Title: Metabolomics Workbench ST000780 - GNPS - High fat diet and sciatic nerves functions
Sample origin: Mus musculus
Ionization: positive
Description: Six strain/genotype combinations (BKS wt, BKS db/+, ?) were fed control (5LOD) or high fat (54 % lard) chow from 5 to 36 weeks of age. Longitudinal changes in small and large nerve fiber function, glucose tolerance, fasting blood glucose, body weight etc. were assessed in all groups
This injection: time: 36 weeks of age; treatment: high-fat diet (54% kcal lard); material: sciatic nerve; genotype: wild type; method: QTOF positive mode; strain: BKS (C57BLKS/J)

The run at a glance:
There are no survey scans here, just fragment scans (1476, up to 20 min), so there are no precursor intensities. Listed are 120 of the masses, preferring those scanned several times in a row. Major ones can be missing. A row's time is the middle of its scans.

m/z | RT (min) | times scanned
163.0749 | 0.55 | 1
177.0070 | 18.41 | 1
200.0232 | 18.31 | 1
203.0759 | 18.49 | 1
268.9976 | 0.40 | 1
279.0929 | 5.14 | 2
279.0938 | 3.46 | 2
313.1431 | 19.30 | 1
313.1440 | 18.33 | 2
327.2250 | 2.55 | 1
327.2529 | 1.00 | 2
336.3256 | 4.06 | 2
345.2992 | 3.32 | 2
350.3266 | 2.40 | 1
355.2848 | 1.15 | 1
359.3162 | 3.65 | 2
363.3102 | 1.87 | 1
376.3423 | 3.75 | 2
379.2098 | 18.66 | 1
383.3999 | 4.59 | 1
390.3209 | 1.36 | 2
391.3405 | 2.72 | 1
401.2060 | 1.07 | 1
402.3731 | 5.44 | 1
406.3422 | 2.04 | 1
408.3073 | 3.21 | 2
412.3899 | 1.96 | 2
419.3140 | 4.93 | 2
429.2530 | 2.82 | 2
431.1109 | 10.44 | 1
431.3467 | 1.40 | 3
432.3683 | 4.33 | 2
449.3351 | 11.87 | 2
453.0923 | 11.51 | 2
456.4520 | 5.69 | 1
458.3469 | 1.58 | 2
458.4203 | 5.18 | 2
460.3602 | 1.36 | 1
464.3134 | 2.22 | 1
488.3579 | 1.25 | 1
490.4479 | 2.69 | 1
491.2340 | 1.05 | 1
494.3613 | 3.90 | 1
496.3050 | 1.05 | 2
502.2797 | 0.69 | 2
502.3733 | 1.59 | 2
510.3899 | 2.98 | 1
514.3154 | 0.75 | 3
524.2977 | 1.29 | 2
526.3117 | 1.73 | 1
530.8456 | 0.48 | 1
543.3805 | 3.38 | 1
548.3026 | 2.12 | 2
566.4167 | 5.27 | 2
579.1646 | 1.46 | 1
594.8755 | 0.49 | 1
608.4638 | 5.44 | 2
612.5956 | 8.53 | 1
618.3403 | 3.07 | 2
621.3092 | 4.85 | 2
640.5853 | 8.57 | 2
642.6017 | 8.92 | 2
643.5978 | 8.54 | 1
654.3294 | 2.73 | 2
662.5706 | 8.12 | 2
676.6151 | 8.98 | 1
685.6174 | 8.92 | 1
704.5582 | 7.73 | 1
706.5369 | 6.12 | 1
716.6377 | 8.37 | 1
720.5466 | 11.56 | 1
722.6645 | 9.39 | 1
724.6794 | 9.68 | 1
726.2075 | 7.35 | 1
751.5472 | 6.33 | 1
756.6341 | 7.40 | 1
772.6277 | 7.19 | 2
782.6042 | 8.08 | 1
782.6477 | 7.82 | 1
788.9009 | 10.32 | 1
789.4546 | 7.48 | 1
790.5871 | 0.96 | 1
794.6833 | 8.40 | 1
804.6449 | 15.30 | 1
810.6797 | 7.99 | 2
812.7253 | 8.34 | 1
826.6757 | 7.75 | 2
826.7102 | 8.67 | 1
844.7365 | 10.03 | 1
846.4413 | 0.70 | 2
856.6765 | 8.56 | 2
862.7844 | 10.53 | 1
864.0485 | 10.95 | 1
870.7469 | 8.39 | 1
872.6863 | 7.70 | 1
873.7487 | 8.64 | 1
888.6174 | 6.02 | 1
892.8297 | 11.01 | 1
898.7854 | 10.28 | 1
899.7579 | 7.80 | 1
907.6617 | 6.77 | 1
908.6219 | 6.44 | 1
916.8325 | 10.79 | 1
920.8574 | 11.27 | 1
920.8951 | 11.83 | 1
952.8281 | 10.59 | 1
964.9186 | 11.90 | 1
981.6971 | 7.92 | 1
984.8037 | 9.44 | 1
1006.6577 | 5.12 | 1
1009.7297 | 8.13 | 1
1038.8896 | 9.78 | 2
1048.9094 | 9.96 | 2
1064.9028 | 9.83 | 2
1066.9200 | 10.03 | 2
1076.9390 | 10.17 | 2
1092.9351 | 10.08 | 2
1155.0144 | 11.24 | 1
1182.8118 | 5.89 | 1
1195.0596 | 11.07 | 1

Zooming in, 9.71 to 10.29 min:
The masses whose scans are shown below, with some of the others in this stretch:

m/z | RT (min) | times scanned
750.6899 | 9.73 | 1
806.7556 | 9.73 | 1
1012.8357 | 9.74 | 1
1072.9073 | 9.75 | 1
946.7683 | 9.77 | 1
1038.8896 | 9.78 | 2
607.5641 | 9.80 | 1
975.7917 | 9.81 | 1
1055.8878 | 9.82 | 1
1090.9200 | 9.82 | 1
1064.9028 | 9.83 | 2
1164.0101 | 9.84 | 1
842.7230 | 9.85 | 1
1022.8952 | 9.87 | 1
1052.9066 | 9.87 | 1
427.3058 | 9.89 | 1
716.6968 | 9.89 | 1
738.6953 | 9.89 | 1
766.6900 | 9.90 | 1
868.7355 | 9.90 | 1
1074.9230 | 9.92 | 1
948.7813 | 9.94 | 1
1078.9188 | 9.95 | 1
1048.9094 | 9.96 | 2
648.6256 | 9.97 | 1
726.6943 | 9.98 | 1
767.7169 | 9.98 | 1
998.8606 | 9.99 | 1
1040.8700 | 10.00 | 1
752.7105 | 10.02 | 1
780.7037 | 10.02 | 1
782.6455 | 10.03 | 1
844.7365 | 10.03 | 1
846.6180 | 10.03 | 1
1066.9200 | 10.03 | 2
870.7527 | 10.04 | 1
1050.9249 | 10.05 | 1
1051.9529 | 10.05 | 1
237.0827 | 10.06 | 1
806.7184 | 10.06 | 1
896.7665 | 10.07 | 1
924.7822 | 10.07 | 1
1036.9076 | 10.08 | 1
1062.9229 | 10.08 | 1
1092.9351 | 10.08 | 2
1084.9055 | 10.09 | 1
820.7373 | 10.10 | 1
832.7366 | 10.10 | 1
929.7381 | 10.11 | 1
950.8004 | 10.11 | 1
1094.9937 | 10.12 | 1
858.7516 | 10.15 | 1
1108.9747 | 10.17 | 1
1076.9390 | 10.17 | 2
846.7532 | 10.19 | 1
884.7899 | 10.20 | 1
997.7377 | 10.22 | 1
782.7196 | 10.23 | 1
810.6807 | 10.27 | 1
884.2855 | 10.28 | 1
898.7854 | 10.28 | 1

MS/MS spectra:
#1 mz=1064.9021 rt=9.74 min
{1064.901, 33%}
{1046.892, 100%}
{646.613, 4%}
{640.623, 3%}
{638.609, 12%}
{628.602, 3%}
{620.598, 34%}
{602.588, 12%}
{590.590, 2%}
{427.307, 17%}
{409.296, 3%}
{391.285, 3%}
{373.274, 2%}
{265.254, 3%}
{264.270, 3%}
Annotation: Ion C64H122NO10+, likely [M+H]+ of C64H121NO10; structure open. (p = 0.98). Likely class: Sphingolipids.
Annotated peaks:
  427.307 C24H43O6+
  602.588 C40H76NO2+
  620.598 C40H78NO3+
  638.609 C40H80NO4+
  1046.892 C64H120NO9+ (H2O lost)
  1064.901 C64H122NO10+ precursor
Candidates for C64H121NO10 [M+H]+, with the chance of each:
  CCCCCCC=CCCCCCCCCCC(=O)OC1C(OCC(NC(=O)C(O)CCCCCCCCCCCCCCCCCCCC)C(O)C=CCCCCCCCCCCCCC)OC(CO)C(O)C1O 0.29
  not listed 0.71

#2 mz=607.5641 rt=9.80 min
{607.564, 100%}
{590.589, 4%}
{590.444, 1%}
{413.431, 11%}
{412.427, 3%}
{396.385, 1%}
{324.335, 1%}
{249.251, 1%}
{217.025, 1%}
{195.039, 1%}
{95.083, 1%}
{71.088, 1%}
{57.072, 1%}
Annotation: Ion formula probably C39H75O4+.

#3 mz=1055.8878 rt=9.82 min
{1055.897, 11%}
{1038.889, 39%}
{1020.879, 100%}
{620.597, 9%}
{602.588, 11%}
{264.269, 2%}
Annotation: Ion formula probably C66H119O9+. This ion alone may not settle the call. (p = 0.60).
Annotated peaks:
  1020.879 C66H116O7+•
  1038.889 C66H118O8+•
  1055.897 C66H119O9+ precursor

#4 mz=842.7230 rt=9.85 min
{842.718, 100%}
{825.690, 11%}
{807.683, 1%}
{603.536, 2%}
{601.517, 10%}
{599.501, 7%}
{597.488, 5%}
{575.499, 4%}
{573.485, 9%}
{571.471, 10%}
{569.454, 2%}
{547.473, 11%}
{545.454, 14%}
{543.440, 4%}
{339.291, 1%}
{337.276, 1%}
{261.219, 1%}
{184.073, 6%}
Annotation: Formula only (level 4): ion C53H96NO6+; adduct uncertain.
Annotated peaks:
  337.276 C21H37O3+
  339.291 C21H39O3+
  543.440 C35H59O4+
  545.454 C35H61O4+
  547.473 C35H63O4+
  569.454 C37H61O4+
  571.471 C37H63O4+
  573.485 C37H65O4+
  597.488 C39H65O4+
  599.501 C39H67O4+
  601.517 C39H69O4+
  603.536 C39H71O4+
  807.683 C53H91O5+ (H2O + NH3 lost)
  842.718 C53H96NO6+ precursor

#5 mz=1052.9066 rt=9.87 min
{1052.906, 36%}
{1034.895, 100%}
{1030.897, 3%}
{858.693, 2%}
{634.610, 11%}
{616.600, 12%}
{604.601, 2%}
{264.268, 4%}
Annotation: Ion C63H122NO10+, likely [M+H]+ of C63H121NO10; structure open. (p = 0.97). Likely class: Sphingolipids.
Annotated peaks:
  264.268 C18H34N+
  616.600 C41H78NO2+
  1034.895 C63H120NO9+ (H2O lost)
  1052.906 C63H122NO10+ precursor
Candidates for C63H121NO10 [M+H]+, with the chance of each:
  CCCCCCCCCCCCC=CC(O)C(COC1OC(CO)C(O)C(O)C1OC(=O)CCCCCCCCCCCCCCC)NC(=O)C(O)CCCCCCCCCCCCCCCCCCCCCC 0.18
  CCCCCCCCCCCCCC=CC(O)C(COC1OC(CO)C(O)C(O)C1OC(=O)CCCCCCCCCCCCCCC)NC(=O)C(O)CCCCCCCCCCCCCCCCCCCCC (in silico) 0.08
  not listed 0.74

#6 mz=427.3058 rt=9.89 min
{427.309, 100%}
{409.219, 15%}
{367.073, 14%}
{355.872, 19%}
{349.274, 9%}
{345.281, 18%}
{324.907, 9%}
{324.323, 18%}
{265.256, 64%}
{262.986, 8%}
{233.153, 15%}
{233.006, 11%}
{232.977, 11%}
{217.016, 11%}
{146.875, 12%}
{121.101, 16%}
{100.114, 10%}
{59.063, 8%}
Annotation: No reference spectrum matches. No confident formula. Mass differences fit C6H10O5 to 265.256. Low-mass fragments fit 121.101 C9H13+.

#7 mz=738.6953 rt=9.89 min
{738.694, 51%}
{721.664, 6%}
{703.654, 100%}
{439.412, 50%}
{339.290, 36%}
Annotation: Ion formula C46H92NO5+; adduct and structure open.

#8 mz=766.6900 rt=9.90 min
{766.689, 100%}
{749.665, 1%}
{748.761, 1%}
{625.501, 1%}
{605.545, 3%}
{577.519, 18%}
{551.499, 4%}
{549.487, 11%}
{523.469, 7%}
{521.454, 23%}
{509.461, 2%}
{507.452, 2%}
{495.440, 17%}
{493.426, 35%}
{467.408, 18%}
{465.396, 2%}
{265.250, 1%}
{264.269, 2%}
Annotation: Lipid: TG 44:1 (C47H88O6, [M+NH4]+).
Annotated peaks:
  264.269 C18H34N+
  465.396 C29H53O4+
  467.408 C29H55O4+
  493.426 C31H57O4+
  495.440 C31H59O4+
  509.461 C32H61O4+
  521.454 C33H61O4+
  549.487 C35H65O4+
  577.519 C37H69O4+
  766.689 C47H92NO6+ precursor

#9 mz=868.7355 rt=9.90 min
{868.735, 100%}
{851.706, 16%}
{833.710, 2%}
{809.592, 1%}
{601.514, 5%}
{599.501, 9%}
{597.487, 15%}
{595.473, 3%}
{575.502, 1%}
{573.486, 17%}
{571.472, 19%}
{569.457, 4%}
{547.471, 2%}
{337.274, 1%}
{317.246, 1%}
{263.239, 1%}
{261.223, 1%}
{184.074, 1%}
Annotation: Ion formula C55H98NO6+; adduct and structure open. (p = 1.00). Likely class: Glycerolipids.
Annotated peaks:
  261.223 C18H29O+
  337.274 C21H37O3+
  547.471 C35H63O4+
  569.457 C37H61O4+
  571.472 C37H63O4+
  573.486 C37H65O4+
  575.502 C37H67O4+
  595.473 C39H63O4+
  597.487 C39H65O4+
  599.501 C39H67O4+
  833.710 C55H93O5+ (H2O + NH3 lost)
  868.735 C55H98NO6+ precursor

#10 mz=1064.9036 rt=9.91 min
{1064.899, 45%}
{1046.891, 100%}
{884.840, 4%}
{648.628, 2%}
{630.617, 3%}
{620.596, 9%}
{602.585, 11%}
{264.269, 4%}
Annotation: Ion C64H122NO10+, likely [M+H]+ of C64H121NO10; structure open. (p = 0.98). Likely class: Sphingolipids.
Annotated peaks:
  602.585 C40H76NO2+
  620.596 C40H78NO3+
  884.840 C58H110NO4+
  1046.891 C64H120NO9+ (H2O lost)
  1064.899 C64H122NO10+ precursor
Candidates for C64H121NO10 [M+H]+, with the chance of each:
  CCCCCCC=CCCCCCCCCCC(=O)OC1C(OCC(NC(=O)C(O)CCCCCCCCCCCCCCCCCCCC)C(O)C=CCCCCCCCCCCCCC)OC(CO)C(O)C1O 0.29
  not listed 0.71

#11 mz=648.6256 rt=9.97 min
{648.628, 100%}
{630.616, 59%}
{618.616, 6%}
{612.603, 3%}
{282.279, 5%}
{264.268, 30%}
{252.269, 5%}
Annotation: Fragments are those of a ceramide. Mass fits Cer 18:1;O2/24:1, C42H81NO3, as [M+H]+.
Annotated peaks:
  252.269 C17H34N+
  264.268 C18H34N+
  282.279 C18H36NO+
  618.616 C41H80NO2+ (CH2O lost)
  630.616 C42H80NO2+ (H2O lost)
  648.628 C42H82NO3+ precursor

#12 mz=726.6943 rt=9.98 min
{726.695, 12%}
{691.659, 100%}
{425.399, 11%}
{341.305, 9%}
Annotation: Ion formula probably C45H92NO5+.
Annotated peaks:
  341.305 C21H41O3+
  425.399 C27H53O3+
  691.659 C45H87O4+ (H2O + NH3 lost)
  726.695 C45H92NO5+ precursor

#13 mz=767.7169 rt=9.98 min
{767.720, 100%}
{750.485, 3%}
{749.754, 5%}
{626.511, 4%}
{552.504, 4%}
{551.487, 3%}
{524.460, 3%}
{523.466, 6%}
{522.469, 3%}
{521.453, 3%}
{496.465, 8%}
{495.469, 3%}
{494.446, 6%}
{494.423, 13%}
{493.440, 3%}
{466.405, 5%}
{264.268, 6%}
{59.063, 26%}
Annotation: Ion formula probably C47H95N2O5+. This ion alone may not settle the call.

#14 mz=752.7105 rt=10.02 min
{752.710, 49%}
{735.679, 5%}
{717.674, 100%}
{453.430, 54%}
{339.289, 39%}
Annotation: Ion C47H94NO5+, likely [M+NH4]+ of C47H90O5; structure open. (p = 1.00). Likely class: Glycerolipids.
Annotated peaks:
  339.289 C21H39O3+
  453.430 C29H57O3+
  717.674 C47H89O4+ (H2O + NH3 lost)
  752.710 C47H94NO5+ precursor

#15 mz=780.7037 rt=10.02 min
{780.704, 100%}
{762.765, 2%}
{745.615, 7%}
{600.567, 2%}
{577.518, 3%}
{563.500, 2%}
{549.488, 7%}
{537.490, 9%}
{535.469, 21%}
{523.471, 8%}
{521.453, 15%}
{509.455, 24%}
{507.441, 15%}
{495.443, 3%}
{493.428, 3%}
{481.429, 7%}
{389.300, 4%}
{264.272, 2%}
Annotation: triacylglycerol; TG 45:1; C48H90O6; [M+NH4]+.
Annotated peaks:
  481.429 C30H57O4+
  493.428 C31H57O4+
  495.443 C31H59O4+
  507.441 C32H59O4+
  509.455 C32H61O4+
  523.471 C33H63O4+
  535.469 C34H63O4+
  537.490 C34H65O4+
  549.488 C35H65O4+
  577.518 C37H69O4+
  780.704 C48H94NO6+ precursor

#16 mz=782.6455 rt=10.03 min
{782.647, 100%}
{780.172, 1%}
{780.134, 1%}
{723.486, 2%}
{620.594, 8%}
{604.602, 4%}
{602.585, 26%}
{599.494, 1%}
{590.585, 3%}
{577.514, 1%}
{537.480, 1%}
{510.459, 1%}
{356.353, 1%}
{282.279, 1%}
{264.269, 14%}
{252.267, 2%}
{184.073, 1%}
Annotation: The fragments point to hexosylceramide: HexCer 18:1;O2/22:1, C46H87NO8, [M+H]+. Double-bond positions are not determined.
Annotated peaks:
  264.269 C18H34N+
  282.279 C18H36NO+
  356.353 C22H46NO2+
  590.585 C39H76NO2+
  599.494 C35H67O7+
  602.585 C40H76NO2+
  604.602 C40H78NO2+
  620.594 C40H78NO3+
  782.647 C46H88NO8+ precursor

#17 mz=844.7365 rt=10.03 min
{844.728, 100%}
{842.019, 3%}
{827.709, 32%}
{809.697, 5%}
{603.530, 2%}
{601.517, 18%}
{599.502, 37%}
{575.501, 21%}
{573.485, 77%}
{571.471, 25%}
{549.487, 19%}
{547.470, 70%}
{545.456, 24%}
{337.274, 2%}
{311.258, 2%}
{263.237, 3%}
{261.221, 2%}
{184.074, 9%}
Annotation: triacylglycerol; TG 50:4; C53H94O6; [M+NH4]+. Only the total of carbons and double bonds is known.
Annotated peaks:
  263.237 C18H31O+
  545.456 C35H61O4+
  547.470 C35H63O4+
  549.487 C35H65O4+
  571.471 C37H63O4+
  573.485 C37H65O4+
  575.501 C37H67O4+
  599.502 C39H67O4+
  601.517 C39H69O4+
  827.709 C53H95O6+ (NH3 lost)

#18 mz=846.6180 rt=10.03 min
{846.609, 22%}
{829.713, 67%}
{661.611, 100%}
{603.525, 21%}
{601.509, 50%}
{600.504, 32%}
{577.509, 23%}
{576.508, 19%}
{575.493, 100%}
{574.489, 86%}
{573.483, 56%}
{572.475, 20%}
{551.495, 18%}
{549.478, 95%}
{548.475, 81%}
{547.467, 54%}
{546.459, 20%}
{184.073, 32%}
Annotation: Level 3: PS 40:1 | C46H88NO10P | [M+H]+.

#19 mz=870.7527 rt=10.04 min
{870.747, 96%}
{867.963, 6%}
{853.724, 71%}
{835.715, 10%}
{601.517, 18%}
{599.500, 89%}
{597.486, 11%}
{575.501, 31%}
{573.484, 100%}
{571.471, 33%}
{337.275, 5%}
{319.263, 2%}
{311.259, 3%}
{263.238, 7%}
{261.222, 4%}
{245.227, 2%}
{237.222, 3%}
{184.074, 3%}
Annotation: Level 3: TG 52:5 | C55H96O6 | [M+NH4]+. Sum composition; the individual chains are not resolved.
Annotated peaks:
  261.222 C18H29O+
  263.238 C18H31O+
  337.275 C21H37O3+
  571.471 C37H63O4+
  575.501 C37H67O4+
  597.486 C39H65O4+
  601.517 C39H69O4+
  835.715 C55H95O5+ (H2O + NH3 lost)
  853.724 C55H97O6+ (NH3 lost)
  870.747 C55H100NO6+ precursor

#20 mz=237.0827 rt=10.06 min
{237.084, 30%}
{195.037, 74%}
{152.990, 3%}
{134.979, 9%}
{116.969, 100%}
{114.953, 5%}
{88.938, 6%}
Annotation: Reads as inorganic or metal-containing ion. (p = 0.93)

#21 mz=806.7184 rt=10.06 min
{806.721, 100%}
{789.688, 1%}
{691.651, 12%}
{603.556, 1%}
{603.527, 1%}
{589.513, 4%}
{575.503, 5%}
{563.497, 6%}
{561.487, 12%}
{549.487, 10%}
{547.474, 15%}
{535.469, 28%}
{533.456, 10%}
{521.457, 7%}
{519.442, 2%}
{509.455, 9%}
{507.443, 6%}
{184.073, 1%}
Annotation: Ion formula C50H96NO6+; adduct and structure open. (p = 1.00). Likely class: Glycerolipids.
Annotated peaks:
  507.443 C32H59O4+
  509.455 C32H61O4+
  519.442 C33H59O4+
  521.457 C33H61O4+
  533.456 C34H61O4+
  547.474 C35H63O4+
  549.487 C35H65O4+
  561.487 C36H65O4+
  575.503 C37H67O4+
  806.721 C50H96NO6+ precursor

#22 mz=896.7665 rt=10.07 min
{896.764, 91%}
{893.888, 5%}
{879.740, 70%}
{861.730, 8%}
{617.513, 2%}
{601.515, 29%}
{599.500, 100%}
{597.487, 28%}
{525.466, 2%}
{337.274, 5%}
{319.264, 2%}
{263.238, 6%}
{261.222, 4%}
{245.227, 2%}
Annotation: Level 3: TG 54:6 | C57H98O6 | [M+NH4]+.
Annotated peaks:
  263.238 C18H31O+
  337.274 C21H37O3+
  597.487 C39H65O4+
  861.730 C57H97O5+ (H2O + NH3 lost)
  879.740 C57H99O6+ (NH3 lost)
  896.764 C57H102NO6+ precursor

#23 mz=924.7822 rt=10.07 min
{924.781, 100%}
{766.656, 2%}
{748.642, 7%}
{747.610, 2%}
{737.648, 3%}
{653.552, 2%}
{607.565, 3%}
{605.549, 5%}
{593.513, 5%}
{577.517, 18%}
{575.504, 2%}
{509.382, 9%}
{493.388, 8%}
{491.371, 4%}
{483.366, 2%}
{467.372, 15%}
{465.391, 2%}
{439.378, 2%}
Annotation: Ion formula probably C59H104NO6+. What was isolated is the M+2 isotope of that ion. (p = 0.57)

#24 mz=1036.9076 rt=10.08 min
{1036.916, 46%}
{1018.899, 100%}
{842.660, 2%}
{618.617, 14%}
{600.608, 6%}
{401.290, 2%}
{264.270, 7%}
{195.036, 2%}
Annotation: Likely the lipid HexCer 57:2;O3 (C63H121NO9, [M+H]+). (p = 0.79).
Annotated peaks:
  264.270 C18H34N+
  600.608 C41H78NO+
  618.617 C41H80NO2+
  1018.899 C63H120NO8+ (H2O lost)
  1036.916 C63H122NO9+ precursor

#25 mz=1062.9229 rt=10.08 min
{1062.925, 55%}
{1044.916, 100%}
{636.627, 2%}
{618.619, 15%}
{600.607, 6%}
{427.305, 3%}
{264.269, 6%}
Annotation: Ion C65H124NO9+, likely [M+H]+ of C65H123NO9; structure open. (p = 0.96). Likely class: Sphingolipids.
Annotated peaks:
  264.269 C18H34N+
  600.607 C41H78NO+
  618.619 C41H80NO2+
  1044.916 C65H122NO8+ (H2O lost)
  1062.925 C65H124NO9+ precursor
Candidates for C65H123NO9 [M+H]+, with the chance of each:
  CCCCCCC=CCCCCCCCCCC(=O)OC1C(OCC(NC(=O)CCCCCCCCCCCCCCCCCCCCCC)C(O)C=CCCCCCCCCCCCCC)OC(CO)C(O)C1O (in silico) 0.09
  CCCCCCCCC=CCCCCCCCC(=O)OCC1OC(OCC(NC(=O)CCCCCCCCCCCCCCCCCCCCCC)C(O)C=CCCCCCCCCCCCCC)C(O)C(O)C1O (in silico) 0.04
  not listed 0.87

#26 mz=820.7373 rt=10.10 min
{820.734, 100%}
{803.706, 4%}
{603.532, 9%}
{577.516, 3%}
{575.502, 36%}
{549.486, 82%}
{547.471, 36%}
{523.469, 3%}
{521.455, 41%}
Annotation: Lipid: TG 48:2 (C51H94O6, [M+NH4]+).
Annotated peaks:
  521.455 C33H61O4+
  547.471 C35H63O4+
  549.486 C35H65O4+
  575.502 C37H67O4+
  577.516 C37H69O4+
  603.532 C39H71O4+
  820.734 C51H98NO6+ precursor

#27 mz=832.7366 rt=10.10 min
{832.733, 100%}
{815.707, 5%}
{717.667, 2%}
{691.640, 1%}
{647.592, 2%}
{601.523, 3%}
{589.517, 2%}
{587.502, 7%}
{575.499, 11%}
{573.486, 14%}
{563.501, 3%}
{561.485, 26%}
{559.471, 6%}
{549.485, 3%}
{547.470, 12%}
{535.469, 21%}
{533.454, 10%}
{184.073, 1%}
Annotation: Lipid: TG 49:3 (C52H94O6, [M+NH4]+).
Annotated peaks:
  533.454 C34H61O4+
  535.469 C34H63O4+
  547.470 C35H63O4+
  549.485 C35H65O4+
  559.471 C36H63O4+
  561.485 C36H65O4+
  563.501 C36H67O4+
  573.486 C37H65O4+
  587.502 C38H67O4+
  589.517 C38H69O4+
  601.523 C39H69O4+
  832.733 C52H98NO6+ precursor

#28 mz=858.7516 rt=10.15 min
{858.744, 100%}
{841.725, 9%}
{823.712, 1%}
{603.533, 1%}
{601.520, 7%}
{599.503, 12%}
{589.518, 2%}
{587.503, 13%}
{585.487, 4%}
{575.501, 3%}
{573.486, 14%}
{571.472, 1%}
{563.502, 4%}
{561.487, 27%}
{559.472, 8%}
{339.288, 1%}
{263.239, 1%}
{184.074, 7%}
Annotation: [M+NH4]+ of TG 51:4, C54H96O6 (rule-based lipid annotation).
Annotated peaks:
  559.472 C36H63O4+
  561.487 C36H65O4+
  563.502 C36H67O4+
  573.486 C37H65O4+
  575.501 C37H67O4+
  585.487 C38H65O4+
  587.503 C38H67O4+
  589.518 C38H69O4+
  599.503 C39H67O4+
  601.520 C39H69O4+
  841.725 C54H97O6+ (NH3 lost)

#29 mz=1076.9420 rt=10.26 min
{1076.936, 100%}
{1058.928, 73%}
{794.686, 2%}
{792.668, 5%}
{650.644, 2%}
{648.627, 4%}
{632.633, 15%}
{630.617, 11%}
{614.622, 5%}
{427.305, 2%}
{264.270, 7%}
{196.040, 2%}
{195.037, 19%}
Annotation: [M+H]+ of HexCer 60:3;O3, C66H125NO9. (p = 0.91).
Annotated peaks:
  264.270 C18H34N+
  614.622 C42H80NO+
  630.617 C42H80NO2+
  632.633 C42H82NO2+
  648.627 C42H82NO3+
  792.668 C48H90NO7+
  1058.928 C66H124NO8+ (H2O lost)
  1076.936 C66H126NO9+ precursor

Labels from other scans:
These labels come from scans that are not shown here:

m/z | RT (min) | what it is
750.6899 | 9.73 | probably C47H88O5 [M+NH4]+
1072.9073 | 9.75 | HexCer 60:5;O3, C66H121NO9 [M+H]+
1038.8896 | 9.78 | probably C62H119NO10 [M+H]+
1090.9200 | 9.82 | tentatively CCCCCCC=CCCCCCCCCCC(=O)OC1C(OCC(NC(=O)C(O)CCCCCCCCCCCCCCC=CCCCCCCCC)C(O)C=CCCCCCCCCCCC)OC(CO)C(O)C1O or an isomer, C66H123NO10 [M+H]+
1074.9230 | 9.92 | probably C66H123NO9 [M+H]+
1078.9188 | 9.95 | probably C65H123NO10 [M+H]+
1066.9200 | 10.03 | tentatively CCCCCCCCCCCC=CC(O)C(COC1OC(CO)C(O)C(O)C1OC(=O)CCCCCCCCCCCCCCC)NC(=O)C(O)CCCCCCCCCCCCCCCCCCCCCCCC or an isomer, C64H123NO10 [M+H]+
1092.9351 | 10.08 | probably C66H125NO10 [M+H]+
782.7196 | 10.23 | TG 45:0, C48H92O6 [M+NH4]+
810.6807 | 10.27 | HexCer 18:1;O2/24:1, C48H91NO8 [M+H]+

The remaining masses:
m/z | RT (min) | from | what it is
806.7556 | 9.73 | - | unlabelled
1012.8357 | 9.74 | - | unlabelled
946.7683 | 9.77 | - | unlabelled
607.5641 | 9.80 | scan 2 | tentatively C39H75O4+
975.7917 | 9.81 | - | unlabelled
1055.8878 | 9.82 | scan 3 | tentatively C66H119O9+
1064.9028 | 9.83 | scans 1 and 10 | probably C64H121NO10 [M+H]+
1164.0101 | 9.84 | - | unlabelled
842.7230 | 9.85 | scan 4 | C53H96NO6+
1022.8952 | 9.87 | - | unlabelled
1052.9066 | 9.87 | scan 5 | probably C63H121NO10 [M+H]+
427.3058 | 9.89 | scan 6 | unlabelled
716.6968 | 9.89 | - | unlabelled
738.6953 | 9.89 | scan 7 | probably C46H92NO5+
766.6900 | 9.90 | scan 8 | TG 44:1, C47H88O6 [M+NH4]+
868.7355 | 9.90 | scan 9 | C55H98NO6+
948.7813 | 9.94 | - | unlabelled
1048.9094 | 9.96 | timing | probably [M+H-H2O]+ of the molecule that gives 1066.9200 (C64H123NO10)
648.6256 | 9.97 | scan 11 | Cer 18:1;O2/24:1, C42H81NO3 [M+H]+
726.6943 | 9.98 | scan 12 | tentatively C45H92NO5+
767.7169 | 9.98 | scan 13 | tentatively C47H95N2O5+
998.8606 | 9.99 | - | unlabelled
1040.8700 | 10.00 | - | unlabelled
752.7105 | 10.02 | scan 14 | probably C47H90O5 [M+NH4]+
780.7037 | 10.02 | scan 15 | TG 45:1, C48H90O6 [M+NH4]+
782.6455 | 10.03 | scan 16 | HexCer 18:1;O2/22:1, C46H87NO8 [M+H]+
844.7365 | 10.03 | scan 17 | TG 50:4, C53H94O6 [M+NH4]+
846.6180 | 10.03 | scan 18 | PS 40:1, C46H88NO10P [M+H]+
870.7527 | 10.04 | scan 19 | TG 52:5, C55H96O6 [M+NH4]+
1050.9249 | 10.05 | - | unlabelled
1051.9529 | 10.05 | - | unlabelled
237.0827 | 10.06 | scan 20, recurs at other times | probably an inorganic or metal-containing ion (perhaps background, or a peak's tail)
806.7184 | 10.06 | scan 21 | C50H96NO6+
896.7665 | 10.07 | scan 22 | TG 54:6, C57H98O6 [M+NH4]+
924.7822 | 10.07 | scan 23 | perhaps an isotope peak of C59H104NO6+
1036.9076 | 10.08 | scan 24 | likely HexCer 57:2;O3, C63H121NO9 [M+H]+
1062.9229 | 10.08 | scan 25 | probably C65H123NO9 [M+H]+
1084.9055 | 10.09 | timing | probably [M+Na]+ of the molecule that gives 1062.9229 (C65H123NO9)
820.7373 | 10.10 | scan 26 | TG 48:2, C51H94O6 [M+NH4]+
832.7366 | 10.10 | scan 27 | TG 49:3, C52H94O6 [M+NH4]+
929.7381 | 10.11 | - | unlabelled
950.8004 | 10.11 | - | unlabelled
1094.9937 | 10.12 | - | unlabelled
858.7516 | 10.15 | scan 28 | TG 51:4, C54H96O6 [M+NH4]+
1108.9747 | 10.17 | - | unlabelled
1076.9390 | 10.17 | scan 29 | HexCer 60:3;O3, C66H125NO9 [M+H]+
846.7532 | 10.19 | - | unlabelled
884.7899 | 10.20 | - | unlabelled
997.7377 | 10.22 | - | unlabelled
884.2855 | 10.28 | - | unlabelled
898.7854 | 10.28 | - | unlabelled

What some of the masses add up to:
- At 10.03 min, 2 masses probably come from one molecule, tentatively CCCCCCCCCCCC=CC(O)C(COC1OC(CO)C(O)C(O)C1OC(=O)CCCCCCCCCCCCCCC)NC(=O)C(O)CCCCCCCCCCCCCCCCCCCCCCCC or an isomer (C64H123NO10): 1066.9200 [M+H]+ and 1048.9094 [M+H-H2O]+.
- At 10.08 min, 2 masses probably come from one molecule, C65H123NO9: 1062.9229 [M+H]+ and 1084.9055 [M+Na]+.